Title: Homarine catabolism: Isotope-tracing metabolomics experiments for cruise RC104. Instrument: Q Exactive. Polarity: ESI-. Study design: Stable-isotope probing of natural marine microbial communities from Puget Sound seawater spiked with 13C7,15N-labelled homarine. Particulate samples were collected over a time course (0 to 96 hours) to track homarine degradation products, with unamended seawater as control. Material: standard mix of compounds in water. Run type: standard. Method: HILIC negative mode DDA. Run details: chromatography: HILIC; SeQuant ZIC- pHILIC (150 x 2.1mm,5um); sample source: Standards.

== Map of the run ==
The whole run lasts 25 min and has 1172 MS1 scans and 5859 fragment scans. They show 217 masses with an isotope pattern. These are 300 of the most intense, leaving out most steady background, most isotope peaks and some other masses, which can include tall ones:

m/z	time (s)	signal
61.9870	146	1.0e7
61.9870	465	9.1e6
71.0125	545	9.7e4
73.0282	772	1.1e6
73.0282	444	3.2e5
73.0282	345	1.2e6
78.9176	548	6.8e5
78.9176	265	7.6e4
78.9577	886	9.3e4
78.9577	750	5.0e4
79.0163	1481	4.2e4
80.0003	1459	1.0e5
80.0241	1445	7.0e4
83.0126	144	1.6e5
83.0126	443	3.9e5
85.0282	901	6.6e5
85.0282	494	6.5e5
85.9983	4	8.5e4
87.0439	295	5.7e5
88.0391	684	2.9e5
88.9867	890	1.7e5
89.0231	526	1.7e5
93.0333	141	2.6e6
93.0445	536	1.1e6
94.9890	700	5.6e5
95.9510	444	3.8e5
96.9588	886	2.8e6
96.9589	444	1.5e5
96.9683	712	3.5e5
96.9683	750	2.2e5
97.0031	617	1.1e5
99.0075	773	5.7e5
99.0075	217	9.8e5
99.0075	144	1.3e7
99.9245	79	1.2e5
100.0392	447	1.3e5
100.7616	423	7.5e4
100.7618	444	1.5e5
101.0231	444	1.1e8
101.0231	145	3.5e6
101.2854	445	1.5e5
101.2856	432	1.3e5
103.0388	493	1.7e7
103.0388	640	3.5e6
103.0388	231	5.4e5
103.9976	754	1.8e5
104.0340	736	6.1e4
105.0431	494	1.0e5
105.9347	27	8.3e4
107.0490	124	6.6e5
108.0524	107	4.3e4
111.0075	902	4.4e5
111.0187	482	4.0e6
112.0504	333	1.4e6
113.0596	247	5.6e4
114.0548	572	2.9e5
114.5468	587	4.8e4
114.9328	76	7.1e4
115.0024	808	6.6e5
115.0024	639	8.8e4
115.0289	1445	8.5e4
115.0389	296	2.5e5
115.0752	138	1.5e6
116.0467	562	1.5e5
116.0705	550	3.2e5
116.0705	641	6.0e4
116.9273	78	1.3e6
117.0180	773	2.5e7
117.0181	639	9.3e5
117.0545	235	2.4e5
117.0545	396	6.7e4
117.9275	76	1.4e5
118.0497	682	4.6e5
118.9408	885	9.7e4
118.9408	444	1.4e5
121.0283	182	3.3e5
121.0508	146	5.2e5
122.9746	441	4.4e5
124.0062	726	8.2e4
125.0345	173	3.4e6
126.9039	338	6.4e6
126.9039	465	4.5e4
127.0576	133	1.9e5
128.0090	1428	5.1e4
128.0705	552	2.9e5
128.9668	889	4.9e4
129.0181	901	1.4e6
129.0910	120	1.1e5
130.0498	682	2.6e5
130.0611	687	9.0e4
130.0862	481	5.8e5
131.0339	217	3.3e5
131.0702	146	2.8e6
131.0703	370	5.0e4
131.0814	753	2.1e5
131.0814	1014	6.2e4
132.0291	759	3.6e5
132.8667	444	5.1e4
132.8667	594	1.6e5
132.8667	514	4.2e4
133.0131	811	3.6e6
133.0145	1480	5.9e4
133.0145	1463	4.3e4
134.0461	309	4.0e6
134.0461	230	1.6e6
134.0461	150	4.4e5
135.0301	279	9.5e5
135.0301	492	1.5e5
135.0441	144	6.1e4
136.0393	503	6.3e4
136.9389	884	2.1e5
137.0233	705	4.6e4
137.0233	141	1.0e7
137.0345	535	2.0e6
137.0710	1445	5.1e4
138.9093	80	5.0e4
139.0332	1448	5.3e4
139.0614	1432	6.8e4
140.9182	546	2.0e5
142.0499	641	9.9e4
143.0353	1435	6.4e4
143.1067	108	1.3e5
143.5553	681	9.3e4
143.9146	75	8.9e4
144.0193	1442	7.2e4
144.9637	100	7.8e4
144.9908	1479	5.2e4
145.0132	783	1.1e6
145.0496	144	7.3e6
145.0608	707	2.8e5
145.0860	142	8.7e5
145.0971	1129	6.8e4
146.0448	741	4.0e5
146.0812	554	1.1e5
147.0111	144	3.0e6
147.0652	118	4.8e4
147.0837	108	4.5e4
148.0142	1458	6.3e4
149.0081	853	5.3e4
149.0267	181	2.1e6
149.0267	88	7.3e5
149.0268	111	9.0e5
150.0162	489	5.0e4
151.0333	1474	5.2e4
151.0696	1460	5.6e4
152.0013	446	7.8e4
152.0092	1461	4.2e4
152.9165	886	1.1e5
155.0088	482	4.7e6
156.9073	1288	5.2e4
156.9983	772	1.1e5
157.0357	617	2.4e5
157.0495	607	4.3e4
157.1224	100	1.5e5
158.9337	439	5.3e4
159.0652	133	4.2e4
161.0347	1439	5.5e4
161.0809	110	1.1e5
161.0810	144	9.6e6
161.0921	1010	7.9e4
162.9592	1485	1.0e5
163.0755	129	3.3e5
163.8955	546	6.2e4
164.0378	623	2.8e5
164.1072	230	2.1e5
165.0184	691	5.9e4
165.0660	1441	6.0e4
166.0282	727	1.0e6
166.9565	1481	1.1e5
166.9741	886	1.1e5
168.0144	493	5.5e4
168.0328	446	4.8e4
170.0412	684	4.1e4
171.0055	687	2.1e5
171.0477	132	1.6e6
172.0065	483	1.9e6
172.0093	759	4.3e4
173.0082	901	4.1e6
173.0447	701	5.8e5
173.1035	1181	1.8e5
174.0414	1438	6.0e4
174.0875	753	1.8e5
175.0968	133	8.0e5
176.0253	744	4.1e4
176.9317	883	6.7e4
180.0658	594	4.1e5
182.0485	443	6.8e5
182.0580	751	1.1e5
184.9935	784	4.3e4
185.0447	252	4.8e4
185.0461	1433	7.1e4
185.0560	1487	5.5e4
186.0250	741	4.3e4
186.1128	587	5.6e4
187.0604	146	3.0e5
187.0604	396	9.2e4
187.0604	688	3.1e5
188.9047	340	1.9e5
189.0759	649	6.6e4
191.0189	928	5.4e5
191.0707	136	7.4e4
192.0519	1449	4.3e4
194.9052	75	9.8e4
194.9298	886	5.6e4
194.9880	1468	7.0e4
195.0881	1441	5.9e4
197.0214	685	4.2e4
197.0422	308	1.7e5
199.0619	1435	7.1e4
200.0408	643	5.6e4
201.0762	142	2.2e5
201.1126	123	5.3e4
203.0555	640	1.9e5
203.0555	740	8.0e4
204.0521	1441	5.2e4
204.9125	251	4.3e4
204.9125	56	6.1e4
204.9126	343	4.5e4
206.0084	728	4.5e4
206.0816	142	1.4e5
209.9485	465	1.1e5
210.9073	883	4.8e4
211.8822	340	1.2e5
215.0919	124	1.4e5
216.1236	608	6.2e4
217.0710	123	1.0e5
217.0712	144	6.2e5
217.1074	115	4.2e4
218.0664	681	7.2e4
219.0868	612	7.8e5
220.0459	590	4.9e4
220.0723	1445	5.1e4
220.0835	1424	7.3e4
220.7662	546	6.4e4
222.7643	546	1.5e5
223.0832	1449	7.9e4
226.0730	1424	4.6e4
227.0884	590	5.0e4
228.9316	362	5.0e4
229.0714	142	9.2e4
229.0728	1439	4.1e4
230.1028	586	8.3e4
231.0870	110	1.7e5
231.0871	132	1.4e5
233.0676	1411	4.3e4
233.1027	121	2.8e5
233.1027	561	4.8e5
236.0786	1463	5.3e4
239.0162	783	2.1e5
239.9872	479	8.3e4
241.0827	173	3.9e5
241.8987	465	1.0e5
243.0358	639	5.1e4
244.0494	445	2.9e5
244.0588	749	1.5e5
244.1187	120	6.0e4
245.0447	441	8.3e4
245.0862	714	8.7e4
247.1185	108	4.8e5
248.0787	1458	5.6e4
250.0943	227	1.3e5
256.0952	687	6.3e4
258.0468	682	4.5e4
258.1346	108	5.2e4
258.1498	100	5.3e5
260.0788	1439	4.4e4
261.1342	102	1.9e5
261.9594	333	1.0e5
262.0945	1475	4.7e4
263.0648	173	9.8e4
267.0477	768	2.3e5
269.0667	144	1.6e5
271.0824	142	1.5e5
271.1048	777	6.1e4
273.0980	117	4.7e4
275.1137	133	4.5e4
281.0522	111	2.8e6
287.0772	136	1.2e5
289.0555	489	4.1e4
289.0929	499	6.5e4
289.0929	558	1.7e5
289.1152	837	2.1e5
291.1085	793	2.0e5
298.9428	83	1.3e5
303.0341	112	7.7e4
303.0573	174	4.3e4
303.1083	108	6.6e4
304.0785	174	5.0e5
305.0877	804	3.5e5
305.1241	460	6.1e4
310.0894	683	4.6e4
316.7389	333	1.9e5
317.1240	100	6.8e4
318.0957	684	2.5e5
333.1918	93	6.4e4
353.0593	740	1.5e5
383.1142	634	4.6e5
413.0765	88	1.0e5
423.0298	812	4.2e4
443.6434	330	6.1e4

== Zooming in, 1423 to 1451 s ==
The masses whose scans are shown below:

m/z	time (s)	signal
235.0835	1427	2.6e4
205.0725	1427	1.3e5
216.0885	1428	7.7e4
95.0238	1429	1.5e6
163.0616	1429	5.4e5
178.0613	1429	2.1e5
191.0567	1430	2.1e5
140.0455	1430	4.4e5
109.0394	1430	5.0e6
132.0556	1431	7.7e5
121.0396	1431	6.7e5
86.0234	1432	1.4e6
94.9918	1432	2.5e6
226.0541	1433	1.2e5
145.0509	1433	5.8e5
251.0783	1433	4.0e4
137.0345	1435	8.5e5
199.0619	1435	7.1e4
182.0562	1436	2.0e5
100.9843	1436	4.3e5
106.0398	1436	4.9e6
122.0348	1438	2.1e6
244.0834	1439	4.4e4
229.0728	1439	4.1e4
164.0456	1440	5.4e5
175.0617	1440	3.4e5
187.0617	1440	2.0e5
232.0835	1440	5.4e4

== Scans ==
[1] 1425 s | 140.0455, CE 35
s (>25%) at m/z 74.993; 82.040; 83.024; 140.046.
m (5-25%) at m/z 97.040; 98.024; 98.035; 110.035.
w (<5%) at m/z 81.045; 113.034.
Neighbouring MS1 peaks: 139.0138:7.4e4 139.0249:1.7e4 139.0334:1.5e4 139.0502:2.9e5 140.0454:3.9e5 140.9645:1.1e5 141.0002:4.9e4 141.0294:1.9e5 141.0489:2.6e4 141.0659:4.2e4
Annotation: Precursor loses C2H2O to 98.035, HNCO to 97.040. Low-mass fragments fit 98.024 C4H4NO2-, 97.040 C4H5N2O-, 83.024 C3H3N2O-.

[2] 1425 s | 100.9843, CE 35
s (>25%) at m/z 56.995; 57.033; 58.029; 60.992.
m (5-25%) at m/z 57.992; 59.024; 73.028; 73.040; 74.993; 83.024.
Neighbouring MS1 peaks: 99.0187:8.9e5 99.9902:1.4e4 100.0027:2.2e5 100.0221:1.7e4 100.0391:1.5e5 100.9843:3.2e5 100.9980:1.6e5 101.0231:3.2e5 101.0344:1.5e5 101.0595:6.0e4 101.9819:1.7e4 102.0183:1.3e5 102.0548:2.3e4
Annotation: Precursor loses CO2 to 56.995. The spectrum may be mixed.

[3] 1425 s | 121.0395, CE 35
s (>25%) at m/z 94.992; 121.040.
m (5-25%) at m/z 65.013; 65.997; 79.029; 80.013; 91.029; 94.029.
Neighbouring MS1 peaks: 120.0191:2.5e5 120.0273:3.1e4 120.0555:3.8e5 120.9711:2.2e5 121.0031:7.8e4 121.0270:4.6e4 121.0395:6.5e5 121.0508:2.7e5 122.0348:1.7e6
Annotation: Low-mass fragments fit 91.029 C5H3N2-, 80.013 C4H2NO-, 79.029 C4H3N2-. The spectrum may be mixed.

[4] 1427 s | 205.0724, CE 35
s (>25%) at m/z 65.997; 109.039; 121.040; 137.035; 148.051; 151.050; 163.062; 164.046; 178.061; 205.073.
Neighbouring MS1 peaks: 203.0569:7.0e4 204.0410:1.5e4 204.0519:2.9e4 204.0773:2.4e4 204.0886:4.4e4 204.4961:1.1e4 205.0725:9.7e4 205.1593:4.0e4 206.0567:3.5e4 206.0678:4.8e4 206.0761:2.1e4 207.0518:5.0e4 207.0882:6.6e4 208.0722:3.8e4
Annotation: Ion formula probably C9H9N4O2-. Possibly formed in the source. (p = 0.69).
Peak assignments: 205.073 C9H9N4O2- precursor; 178.061 C8H8N3O2- (HCN lost); 164.046 C7H6N3O2- (C2H3N lost); 163.062 C7H7N4O- (C2H2O lost); 151.050 C7H7N2O2- (C2H2N2 lost); 148.051 C7H6N3O- (C2H3NO lost); 137.035 C6H5N2O2- (C3H4N2 lost); 121.040 C6H5N2O- (C3H4N2O lost); 109.039 C5H5N2O- (C4H4N2O lost); 65.997 C3NO- (C6H9N3O lost)

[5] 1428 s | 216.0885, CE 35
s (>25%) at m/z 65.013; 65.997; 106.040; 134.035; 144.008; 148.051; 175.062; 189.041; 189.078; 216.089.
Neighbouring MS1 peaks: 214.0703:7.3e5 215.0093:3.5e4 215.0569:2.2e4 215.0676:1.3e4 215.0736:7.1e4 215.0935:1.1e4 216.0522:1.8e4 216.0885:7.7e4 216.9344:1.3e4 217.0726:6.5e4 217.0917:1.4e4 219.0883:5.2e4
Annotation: Ion formula probably C10H10N5O-. This scan alone may not settle the call. (p = 0.74).
Peak assignments: 216.089 C10H10N5O- precursor; 189.078 C9H9N4O- (HCN lost); 175.062 C8H7N4O- (C2H3N lost); 148.051 C7H6N3O- (C3H4N2 lost); 134.035 C6H4N3O- (C4H6N2 lost); 106.040 C5H4N3- (C5H6N2O lost); 65.997 C3NO- (C7H10N4 lost); 65.013 C3HN2- (C7H9N3O lost)

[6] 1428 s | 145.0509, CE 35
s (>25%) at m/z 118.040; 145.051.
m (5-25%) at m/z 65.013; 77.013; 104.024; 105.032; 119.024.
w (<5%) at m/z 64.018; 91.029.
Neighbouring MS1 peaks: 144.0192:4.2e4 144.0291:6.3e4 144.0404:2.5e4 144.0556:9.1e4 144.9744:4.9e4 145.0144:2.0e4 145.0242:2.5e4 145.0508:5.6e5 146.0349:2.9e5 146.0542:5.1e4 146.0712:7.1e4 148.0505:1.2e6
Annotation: Likely formula C7H6N4 ([M-H]-, ion C7H5N4-). (p = 0.79).
Peak assignments: 145.051 C7H5N4- precursor; 118.040 C6H4N3- (HCN lost); 91.029 C5H3N2- (C2H2N2 lost); 77.013 C4HN2- (C3H4N2 lost); 65.013 C3HN2- (C4H4N2 lost); 64.018 C4H2N- (C3H3N3 lost)

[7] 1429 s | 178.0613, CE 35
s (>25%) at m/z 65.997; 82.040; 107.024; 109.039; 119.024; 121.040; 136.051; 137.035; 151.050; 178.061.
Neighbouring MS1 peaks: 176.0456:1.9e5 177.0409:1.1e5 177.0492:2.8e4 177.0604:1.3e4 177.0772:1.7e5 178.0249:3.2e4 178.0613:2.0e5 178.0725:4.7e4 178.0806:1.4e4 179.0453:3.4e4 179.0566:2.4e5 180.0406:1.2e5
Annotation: Ion formula probably C8H8N3O2-. (p = 0.85).
Peak assignments: 178.061 C8H8N3O2- precursor; 151.050 C7H7N2O2- (HCN lost); 137.035 C6H5N2O2- (C2H3N lost); 136.051 C6H6N3O- (C2H2O lost); 121.040 C6H5N2O- (C2H3NO lost); 109.039 C5H5N2O- (C3H3NO lost); 107.024 C5H3N2O- (C3H5NO lost); 82.040 C3H4N3- (C5H4O2 lost); 65.997 C3NO- (C5H8N2O lost)

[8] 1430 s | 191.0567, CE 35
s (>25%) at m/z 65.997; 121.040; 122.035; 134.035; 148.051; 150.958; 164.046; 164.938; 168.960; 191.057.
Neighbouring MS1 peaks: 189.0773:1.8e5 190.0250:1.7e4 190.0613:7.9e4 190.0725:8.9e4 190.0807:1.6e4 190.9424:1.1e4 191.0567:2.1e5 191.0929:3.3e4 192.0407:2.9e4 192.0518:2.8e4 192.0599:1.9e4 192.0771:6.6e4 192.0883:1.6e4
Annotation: Ion formula probably C8H7N4O2-. This ion alone may not settle the call. (p = 0.79).
Peak assignments: 191.057 C8H7N4O2- precursor; 164.046 C7H6N3O2- (HCN lost); 148.051 C7H6N3O- (HNCO lost); 134.035 C6H4N3O- (C2H3NO lost); 122.035 C5H4N3O- (C3H3NO lost); 121.040 C6H5N2O- (C2H2N2O lost); 65.997 C3NO- (C5H7N3O lost)

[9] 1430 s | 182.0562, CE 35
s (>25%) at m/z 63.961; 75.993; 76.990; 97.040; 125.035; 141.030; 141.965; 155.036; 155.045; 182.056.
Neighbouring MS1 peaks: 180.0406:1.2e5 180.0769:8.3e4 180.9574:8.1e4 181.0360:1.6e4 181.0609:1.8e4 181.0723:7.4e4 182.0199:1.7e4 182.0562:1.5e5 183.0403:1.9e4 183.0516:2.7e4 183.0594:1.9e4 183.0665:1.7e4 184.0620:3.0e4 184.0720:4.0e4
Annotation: Low-mass fragments fit 97.040 C4H5N2O-.

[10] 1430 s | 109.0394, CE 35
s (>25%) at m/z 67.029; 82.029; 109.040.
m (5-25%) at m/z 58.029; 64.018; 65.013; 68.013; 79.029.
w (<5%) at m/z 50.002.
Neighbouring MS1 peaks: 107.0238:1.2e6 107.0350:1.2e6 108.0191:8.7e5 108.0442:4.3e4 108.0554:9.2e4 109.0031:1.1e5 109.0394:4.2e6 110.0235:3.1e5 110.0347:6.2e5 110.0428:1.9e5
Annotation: Precursor loses HCN to 82.029, CH2O to 79.029, C2H2O to 67.029. Low-mass fragments fit 82.029 C4H4NO-, 79.029 C4H3N2-, 68.013 C3H2NO-, 67.029 C3H3N2-.

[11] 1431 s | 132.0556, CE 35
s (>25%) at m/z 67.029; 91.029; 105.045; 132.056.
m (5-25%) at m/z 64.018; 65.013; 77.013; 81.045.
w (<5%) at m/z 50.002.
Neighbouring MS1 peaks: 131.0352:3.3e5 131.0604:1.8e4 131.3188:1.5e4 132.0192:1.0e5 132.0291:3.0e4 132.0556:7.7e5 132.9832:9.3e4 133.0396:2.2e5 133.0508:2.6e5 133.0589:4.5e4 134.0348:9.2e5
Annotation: Ion formula probably C7H6N3-. The call may need more than this one scan. (p = 0.75).
Peak assignments: 132.056 C7H6N3- precursor; 105.045 C6H5N2- (HCN lost); 91.029 C5H3N2- (C2H3N lost); 77.013 C4HN2- (C3H5N lost); 67.029 C3H3N2- (C4H3N lost); 65.013 C3HN2- (C4H5N lost); 64.018 C4H2N- (C3H4N2 lost); 50.002 C3N- (C4H6N2 lost)

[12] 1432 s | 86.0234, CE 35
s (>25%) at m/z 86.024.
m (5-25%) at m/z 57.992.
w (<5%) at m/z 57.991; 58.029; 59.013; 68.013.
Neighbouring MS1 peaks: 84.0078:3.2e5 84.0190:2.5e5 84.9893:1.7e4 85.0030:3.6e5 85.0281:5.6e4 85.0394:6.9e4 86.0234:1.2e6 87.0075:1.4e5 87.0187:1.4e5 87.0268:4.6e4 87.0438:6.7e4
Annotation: Precursor loses H2O to 68.013, HCN to 59.013, CO to 58.029, C2H4 to 57.992. Low-mass fragments fit 68.013 C3H2NO-, 59.013 C2H3O2-, 58.029 C2H4NO-.

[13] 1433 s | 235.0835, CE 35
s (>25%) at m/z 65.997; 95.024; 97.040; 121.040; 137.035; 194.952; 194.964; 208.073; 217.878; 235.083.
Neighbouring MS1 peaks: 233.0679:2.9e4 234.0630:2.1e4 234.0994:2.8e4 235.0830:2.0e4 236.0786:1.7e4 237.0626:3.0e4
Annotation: Ion formula probably C10H11N4O3-. (p = 0.53).
Peak assignments: 235.083 C10H11N4O3- precursor; 137.035 C6H5N2O2- (C4H6N2O lost); 121.040 C6H5N2O- (C4H6N2O2 lost); 97.040 C4H5N2O- (C6H6N2O2 lost); 95.024 C4H3N2O- (C6H8N2O2 lost); 65.997 C3NO- (C7H11N3O2 lost)

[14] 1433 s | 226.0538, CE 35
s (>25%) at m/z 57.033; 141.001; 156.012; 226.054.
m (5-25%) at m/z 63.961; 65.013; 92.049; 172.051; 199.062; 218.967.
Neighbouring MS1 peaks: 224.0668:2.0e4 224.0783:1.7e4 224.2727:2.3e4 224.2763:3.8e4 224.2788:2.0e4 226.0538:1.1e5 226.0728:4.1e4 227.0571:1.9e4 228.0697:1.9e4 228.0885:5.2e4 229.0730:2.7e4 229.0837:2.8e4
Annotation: [M-H]- of C10H13NO3S; best candidate, uncertain: N-(3-oxobutyl)benzenesulfonamide, CC(=O)CCNS(=O)(=O)c1ccccc1. (p = 0.52). Class: Benzene and substituted derivatives.
Structure candidates for C10H13NO3S [M-H]-, most likely first: N-(3-oxobutyl)benzenesulfonamide, CC(=O)CCNS(=O)(=O)c1ccccc1: 52%; CC(C=O)CNS(=O)(=O)c1ccccc1 (in silico): 3%; not listed: 45%
Peak assignments: 226.054 C10H12NO3S- precursor; 156.012 C6H6NO2S- (C4H6O lost); 141.001 C6H5O2S- (C4H7NO lost); 92.049 C6H6N- (C4H6O3S lost); 57.033 C3H5O- (C7H7NO2S lost)

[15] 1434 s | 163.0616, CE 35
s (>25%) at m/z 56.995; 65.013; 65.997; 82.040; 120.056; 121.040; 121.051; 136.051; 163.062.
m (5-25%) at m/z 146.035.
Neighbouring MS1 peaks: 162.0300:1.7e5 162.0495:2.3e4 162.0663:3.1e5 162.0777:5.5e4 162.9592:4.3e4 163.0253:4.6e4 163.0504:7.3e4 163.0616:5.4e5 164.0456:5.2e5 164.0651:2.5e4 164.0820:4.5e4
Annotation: Ion formula probably C7H7N4O-. The call may need more than this one scan. (p = 0.79).
Structure candidates for C7H8N4O [M-H]-, most likely first: 2,5-dimethyl-1H-[1,2,4]triazolo[1,5-a]pyrimidin-7-one, Cc1cc(=O)n2[nH]c(C)nc2n1: 7%; N-(4-cyano-1-methylpyrazol-5-yl)acetamide, CC(=O)Nc1c(C#N)cnn1C: 3%; not listed: 90%
Peak assignments: 163.062 C7H7N4O- precursor; 146.035 C7H4N3O- (NH3 lost); 136.051 C6H6N3O- (HCN lost); 121.051 C5H5N4- (C2H2O lost); 121.040 C6H5N2O- (CH2N2 lost); 120.056 C6H6N3- (HNCO lost); 82.040 C3H4N3- (C4H3NO lost); 65.997 C3NO- (C4H7N3 lost); 65.013 C3HN2- (C4H6N2O lost)

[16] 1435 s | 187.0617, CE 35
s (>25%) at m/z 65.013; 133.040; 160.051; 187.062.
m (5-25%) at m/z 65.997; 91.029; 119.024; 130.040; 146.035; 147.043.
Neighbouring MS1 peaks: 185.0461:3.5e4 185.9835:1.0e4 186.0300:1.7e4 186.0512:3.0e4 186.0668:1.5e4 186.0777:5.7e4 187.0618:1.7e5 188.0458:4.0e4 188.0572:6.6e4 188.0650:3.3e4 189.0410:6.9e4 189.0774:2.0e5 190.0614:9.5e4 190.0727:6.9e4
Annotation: Candidate ion formulas, none certain: C9H7N4O- 0.37. Low-mass fragments fit 91.029 C5H3N2-.

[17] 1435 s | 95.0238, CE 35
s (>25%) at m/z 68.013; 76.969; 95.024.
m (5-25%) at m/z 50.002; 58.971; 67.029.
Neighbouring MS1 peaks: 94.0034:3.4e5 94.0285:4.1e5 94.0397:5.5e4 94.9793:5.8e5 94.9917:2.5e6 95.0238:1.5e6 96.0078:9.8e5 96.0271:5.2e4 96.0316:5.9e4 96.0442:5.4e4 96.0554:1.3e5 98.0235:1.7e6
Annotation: Precursor loses HCN to 68.013. Low-mass fragments fit 68.013 C3H2NO-, 67.029 C3H3N2-. The spectrum may be mixed.

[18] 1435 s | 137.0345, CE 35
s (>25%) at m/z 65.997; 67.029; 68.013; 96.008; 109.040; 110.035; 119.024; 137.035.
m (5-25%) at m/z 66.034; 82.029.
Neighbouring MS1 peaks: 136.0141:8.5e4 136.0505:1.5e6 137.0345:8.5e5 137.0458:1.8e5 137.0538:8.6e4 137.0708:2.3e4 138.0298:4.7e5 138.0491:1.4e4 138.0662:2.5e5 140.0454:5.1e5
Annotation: Precursor loses H2O to 119.024, CO to 109.040. Low-mass fragments fit 109.040 C5H5N2O-, 96.008 C4H2NO2-, 82.029 C4H4NO-, 68.013 C3H2NO-, 67.029 C3H3N2-, 66.034 C4H4N-.

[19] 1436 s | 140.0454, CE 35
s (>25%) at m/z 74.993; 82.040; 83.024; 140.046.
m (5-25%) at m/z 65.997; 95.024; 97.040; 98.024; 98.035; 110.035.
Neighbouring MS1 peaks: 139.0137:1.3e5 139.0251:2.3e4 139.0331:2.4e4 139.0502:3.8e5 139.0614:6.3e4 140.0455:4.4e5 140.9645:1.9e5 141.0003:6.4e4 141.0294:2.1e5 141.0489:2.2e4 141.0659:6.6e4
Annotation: Precursor loses C2H2O to 98.035, HNCO to 97.040. Low-mass fragments fit 98.024 C4H4NO2-, 97.040 C4H5N2O-, 95.024 C4H3N2O-, 83.024 C3H3N2O-.

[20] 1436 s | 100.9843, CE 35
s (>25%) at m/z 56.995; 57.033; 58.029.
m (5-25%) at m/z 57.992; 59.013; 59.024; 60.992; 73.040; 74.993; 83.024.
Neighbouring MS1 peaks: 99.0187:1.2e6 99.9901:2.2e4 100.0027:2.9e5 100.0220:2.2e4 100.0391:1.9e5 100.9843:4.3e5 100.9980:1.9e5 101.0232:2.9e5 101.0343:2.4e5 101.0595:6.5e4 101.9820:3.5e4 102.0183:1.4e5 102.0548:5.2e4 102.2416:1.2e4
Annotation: Precursor loses CO2 to 56.995. The spectrum may be mixed.

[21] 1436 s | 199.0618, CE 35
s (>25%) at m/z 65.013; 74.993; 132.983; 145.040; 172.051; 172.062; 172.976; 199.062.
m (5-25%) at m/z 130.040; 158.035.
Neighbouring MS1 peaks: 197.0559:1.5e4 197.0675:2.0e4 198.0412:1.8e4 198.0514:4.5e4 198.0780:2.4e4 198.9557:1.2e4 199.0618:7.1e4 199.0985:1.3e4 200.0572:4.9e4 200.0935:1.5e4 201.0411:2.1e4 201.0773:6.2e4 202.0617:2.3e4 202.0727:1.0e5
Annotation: No annotation.

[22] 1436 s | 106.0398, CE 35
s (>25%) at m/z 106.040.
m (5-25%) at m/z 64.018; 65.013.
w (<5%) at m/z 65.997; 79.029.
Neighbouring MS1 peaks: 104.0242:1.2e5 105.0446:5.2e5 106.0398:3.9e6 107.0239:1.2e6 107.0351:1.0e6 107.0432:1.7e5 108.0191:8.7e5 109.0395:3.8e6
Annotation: Precursor loses HCN to 79.029. Low-mass fragments fit 79.029 C4H3N2-.

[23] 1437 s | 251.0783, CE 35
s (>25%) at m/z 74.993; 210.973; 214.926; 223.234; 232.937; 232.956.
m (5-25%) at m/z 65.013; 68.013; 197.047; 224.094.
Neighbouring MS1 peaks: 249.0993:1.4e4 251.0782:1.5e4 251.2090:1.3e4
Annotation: Low-mass fragments fit 68.013 C3H2NO-.

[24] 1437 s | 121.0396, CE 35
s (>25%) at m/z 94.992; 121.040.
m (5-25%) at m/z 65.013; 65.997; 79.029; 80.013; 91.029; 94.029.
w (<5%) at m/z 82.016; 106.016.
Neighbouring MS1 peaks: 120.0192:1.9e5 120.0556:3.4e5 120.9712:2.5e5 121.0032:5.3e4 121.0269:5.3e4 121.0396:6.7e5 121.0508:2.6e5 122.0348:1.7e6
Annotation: Low-mass fragments fit 91.029 C5H3N2-, 80.013 C4H2NO-, 79.029 C4H3N2-. The spectrum may be mixed.

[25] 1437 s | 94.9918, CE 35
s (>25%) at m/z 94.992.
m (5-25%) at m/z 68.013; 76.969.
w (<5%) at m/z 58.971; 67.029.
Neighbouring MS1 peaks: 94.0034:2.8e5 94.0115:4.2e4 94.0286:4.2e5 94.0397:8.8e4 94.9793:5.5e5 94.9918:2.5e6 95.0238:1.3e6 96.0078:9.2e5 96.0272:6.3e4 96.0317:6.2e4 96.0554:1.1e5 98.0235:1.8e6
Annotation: Precursor loses 2 H2O to 58.971.

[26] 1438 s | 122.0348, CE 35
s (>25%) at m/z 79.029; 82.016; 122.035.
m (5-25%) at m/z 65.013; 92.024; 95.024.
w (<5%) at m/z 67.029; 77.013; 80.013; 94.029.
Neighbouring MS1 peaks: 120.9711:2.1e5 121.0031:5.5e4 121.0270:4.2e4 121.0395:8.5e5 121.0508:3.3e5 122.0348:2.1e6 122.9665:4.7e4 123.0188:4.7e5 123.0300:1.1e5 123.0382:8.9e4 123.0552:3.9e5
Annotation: Likely formula C5H5N3O ([M-H]-, ion C5H4N3O-). This scan alone may not settle the call. (p = 0.70).
Peak assignments: 122.035 C5H4N3O- precursor; 95.024 C4H3N2O- (HCN lost); 92.024 C4H2N3- (CH2O lost); 82.016 C3H2N2O-•; 80.013 C4H2NO- (CH2N2 lost); 79.029 C4H3N2- (HNCO lost); 77.013 C4HN2- (CH3NO lost); 67.029 C3H3N2- (C2HNO lost); 65.013 C3HN2- (C2H3NO lost)

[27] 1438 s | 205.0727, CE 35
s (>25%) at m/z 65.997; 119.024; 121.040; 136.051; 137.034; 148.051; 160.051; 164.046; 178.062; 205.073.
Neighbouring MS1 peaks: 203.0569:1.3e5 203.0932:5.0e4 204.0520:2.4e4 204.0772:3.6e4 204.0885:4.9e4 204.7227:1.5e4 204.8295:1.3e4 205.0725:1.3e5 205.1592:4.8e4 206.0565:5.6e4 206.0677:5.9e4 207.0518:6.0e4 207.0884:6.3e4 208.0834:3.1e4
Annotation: Ion formula probably C9H9N4O2-. This ion alone may not settle the call. (p = 0.66).
Peak assignments: 205.073 C9H9N4O2- precursor; 178.062 C8H8N3O2- (HCN lost); 164.046 C7H6N3O2- (C2H3N lost); 160.051 C8H6N3O- (CH3NO lost); 148.051 C7H6N3O- (C2H3NO lost); 137.034 C6H5N2O2- (C3H4N2 lost); 136.051 C6H6N3O- (C3H3NO lost); 121.040 C6H5N2O- (C3H4N2O lost); 65.997 C3NO- (C6H9N3O lost)

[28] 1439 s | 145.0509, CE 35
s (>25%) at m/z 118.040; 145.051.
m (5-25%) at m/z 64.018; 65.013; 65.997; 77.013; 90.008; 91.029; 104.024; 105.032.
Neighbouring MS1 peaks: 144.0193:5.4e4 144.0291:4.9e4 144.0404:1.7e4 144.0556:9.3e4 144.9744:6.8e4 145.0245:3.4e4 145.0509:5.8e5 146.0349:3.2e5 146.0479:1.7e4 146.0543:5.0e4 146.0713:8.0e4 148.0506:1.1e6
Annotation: Likely formula C7H6N4 ([M-H]-, ion C7H5N4-). (p = 0.78).
Peak assignments: 145.051 C7H5N4- precursor; 118.040 C6H4N3- (HCN lost); 91.029 C5H3N2- (C2H2N2 lost); 90.008 C4N3- (C3H5N lost); 77.013 C4HN2- (C3H4N2 lost); 65.013 C3HN2- (C4H4N2 lost); 64.018 C4H2N- (C3H3N3 lost)

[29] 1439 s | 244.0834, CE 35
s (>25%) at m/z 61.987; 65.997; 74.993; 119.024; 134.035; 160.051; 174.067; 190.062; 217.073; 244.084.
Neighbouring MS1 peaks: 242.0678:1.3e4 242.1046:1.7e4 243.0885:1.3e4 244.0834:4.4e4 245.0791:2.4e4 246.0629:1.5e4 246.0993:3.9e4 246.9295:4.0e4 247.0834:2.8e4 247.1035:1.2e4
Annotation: Not annotated.

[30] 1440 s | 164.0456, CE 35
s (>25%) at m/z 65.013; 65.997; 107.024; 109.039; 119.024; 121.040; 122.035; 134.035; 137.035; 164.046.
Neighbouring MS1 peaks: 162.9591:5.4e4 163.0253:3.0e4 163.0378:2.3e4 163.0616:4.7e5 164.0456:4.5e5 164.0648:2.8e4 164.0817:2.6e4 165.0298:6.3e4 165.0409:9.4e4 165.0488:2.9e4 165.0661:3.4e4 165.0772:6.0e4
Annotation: Precursor ion composition C7H6N3O2-; no structure assigned.
Peak assignments: 164.046 C7H6N3O2- precursor; 137.035 C6H5N2O2- (HCN lost); 134.035 C6H4N3O- (CH2O lost); 122.035 C5H4N3O- (C2H2O lost); 121.040 C6H5N2O- (HNCO lost); 109.039 C5H5N2O- (C2HNO lost); 107.024 C5H3N2O- (C2H3NO lost); 65.997 C3NO- (C4H6N2O lost); 65.013 C3HN2- (C4H5NO2 lost)

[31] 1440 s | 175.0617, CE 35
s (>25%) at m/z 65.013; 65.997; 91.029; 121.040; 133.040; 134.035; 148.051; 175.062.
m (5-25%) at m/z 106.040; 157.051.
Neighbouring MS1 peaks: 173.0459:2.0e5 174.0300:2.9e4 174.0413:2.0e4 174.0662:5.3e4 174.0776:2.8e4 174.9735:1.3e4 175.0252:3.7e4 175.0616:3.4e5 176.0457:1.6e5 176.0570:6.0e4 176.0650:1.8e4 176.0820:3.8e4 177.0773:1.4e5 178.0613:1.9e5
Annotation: Candidate ion formulas, none certain: C8H7N4O- 0.54. If C8H7N4O-: fragment formulas: 157.051 C8H5N4-, 148.051 C7H6N3O-, 134.035 C6H4N3O-, 133.040 C7H5N2O-, 121.040 C6H5N2O-, 106.040 C5H4N3-, 91.029 C5H3N2-, 65.997 C3NO-, 65.013 C3HN2-.

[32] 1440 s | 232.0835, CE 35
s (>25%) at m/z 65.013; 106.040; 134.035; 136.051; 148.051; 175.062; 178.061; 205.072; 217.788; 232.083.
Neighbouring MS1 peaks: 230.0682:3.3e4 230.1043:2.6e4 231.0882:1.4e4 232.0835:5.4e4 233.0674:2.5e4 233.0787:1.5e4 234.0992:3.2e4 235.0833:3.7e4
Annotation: Ion formula probably C10H10N5O2-. (p = 0.55).
Peak assignments: 232.083 C10H10N5O2- precursor; 205.072 C9H9N4O2- (HCN lost); 178.061 C8H8N3O2- (C2H2N2 lost); 148.051 C7H6N3O- (C3H4N2O lost); 136.051 C6H6N3O- (C4H4N2O lost); 134.035 C6H4N3O- (C4H6N2O lost); 106.040 C5H4N3- (C5H6N2O2 lost); 65.013 C3HN2- (C7H9N3O2 lost)

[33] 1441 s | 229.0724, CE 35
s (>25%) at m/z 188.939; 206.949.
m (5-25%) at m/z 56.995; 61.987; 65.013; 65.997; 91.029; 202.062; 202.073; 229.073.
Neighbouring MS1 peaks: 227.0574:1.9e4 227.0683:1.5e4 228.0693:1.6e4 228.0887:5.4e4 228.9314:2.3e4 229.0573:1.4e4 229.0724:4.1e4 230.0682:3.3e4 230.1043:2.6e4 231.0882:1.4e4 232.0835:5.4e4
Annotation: Low-mass fragments fit 91.029 C5H3N2-.

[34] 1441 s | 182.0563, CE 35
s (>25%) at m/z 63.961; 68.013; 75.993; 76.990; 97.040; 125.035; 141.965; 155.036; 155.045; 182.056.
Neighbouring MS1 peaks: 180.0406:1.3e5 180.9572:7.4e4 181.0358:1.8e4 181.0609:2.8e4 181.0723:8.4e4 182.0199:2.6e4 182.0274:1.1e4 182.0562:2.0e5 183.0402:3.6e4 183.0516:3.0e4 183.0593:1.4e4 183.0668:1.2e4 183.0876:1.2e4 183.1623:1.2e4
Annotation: Low-mass fragments fit 97.040 C4H5N2O-, 68.013 C3H2NO-.

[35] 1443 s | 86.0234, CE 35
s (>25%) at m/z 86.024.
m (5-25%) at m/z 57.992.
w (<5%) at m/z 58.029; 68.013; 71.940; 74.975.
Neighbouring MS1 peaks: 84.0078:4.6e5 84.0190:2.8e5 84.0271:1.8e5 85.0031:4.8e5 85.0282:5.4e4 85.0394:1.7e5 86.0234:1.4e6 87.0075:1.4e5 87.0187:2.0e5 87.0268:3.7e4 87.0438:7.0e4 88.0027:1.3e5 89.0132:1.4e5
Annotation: Precursor loses H2O to 68.013, CO to 58.029, C2H4 to 57.992. Low-mass fragments fit 68.013 C3H2NO-, 58.029 C2H4NO-.

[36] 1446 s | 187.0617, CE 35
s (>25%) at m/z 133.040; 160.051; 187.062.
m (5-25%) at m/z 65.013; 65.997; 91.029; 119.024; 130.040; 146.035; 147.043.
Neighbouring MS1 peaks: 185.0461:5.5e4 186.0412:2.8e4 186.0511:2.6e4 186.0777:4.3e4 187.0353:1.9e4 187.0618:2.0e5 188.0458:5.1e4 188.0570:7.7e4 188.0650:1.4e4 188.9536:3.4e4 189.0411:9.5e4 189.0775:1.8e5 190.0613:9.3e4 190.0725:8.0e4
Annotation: Ion formula probably C9H7N4O-. Possibly formed in the source. (p = 0.74).
Peak assignments: 187.062 C9H7N4O- precursor; 160.051 C8H6N3O- (HCN lost); 147.043 C7H5N3O-•; 146.035 C7H4N3O- (C2H3N lost); 133.040 C7H5N2O- (C2H2N2 lost); 130.040 C7H4N3- (C2H3NO lost); 91.029 C5H3N2- (C4H4N2O lost); 65.997 C3NO- (C6H7N3 lost); 65.013 C3HN2- (C6H6N2O lost)

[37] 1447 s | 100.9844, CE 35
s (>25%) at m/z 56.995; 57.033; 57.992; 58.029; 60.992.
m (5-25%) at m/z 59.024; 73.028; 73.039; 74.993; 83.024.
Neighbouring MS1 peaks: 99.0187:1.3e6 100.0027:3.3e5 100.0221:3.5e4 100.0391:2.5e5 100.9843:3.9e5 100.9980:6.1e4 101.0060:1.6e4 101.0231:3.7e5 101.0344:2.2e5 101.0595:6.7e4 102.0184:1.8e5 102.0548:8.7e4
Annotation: Precursor loses CO2 to 56.995. The spectrum may be mixed.

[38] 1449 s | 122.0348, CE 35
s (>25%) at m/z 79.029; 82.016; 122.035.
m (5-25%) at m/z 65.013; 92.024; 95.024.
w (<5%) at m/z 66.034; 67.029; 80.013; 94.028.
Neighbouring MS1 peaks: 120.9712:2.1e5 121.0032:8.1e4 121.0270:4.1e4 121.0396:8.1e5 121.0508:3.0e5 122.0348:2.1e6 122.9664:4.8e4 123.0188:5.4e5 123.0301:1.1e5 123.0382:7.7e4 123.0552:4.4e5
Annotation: Likely formula C5H5N3O ([M-H]-, ion C5H4N3O-). This scan alone may not settle the call. (p = 0.78).
Peak assignments: 122.035 C5H4N3O- precursor; 95.024 C4H3N2O- (HCN lost); 92.024 C4H2N3- (CH2O lost); 82.016 C3H2N2O-•; 80.013 C4H2NO- (CH2N2 lost); 79.029 C4H3N2- (HNCO lost); 67.029 C3H3N2- (C2HNO lost); 66.034 C4H4N- (CN2O lost); 65.013 C3HN2- (C2H3NO lost)

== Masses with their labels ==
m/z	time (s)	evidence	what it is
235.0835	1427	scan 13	tentatively C10H11N4O3-
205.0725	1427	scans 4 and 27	tentatively C9H9N4O2-
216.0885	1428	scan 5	tentatively C10H10N5O-
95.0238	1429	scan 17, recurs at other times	no label (perhaps background, or a peak's tail)
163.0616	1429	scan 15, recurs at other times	tentatively C7H7N4O- (perhaps background, or a peak's tail)
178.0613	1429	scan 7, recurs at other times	tentatively C8H8N3O2- (perhaps background, or a peak's tail)
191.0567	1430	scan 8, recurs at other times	tentatively C8H7N4O2- (perhaps background, or a peak's tail)
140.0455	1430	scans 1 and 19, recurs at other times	no label (perhaps background, or a peak's tail)
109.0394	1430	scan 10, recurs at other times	no label (perhaps background, or a peak's tail)
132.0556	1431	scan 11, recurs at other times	tentatively C7H6N3- (perhaps background, or a peak's tail)
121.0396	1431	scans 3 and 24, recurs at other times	no label (perhaps background, or a peak's tail)
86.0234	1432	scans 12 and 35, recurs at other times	no label (perhaps background, or a peak's tail)
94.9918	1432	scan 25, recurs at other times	no label (perhaps background, or a peak's tail)
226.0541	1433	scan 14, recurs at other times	tentatively N-(3-oxobutyl)benzenesulfonamide, C10H13NO3S [M-H]- (perhaps background, or a peak's tail)
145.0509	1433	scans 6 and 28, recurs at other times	probably C7H6N4 [M-H]- (perhaps background, or a peak's tail)
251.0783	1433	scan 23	no label
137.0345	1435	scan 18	no label
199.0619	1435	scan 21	no label
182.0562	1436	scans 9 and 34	no label
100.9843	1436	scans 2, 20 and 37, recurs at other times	no label (perhaps background, or a peak's tail)
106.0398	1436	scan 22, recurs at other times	no label (perhaps background, or a peak's tail)
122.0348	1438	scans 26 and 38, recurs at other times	probably C5H5N3O [M-H]- (perhaps background, or a peak's tail)
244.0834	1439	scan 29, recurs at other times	no label (perhaps background, or a peak's tail)
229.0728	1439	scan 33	no label
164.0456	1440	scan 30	C7H6N3O2-
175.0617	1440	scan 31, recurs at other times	no label (perhaps background, or a peak's tail)
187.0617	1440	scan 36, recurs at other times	tentatively C9H7N4O- (perhaps background, or a peak's tail)
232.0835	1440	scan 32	tentatively C10H10N5O2-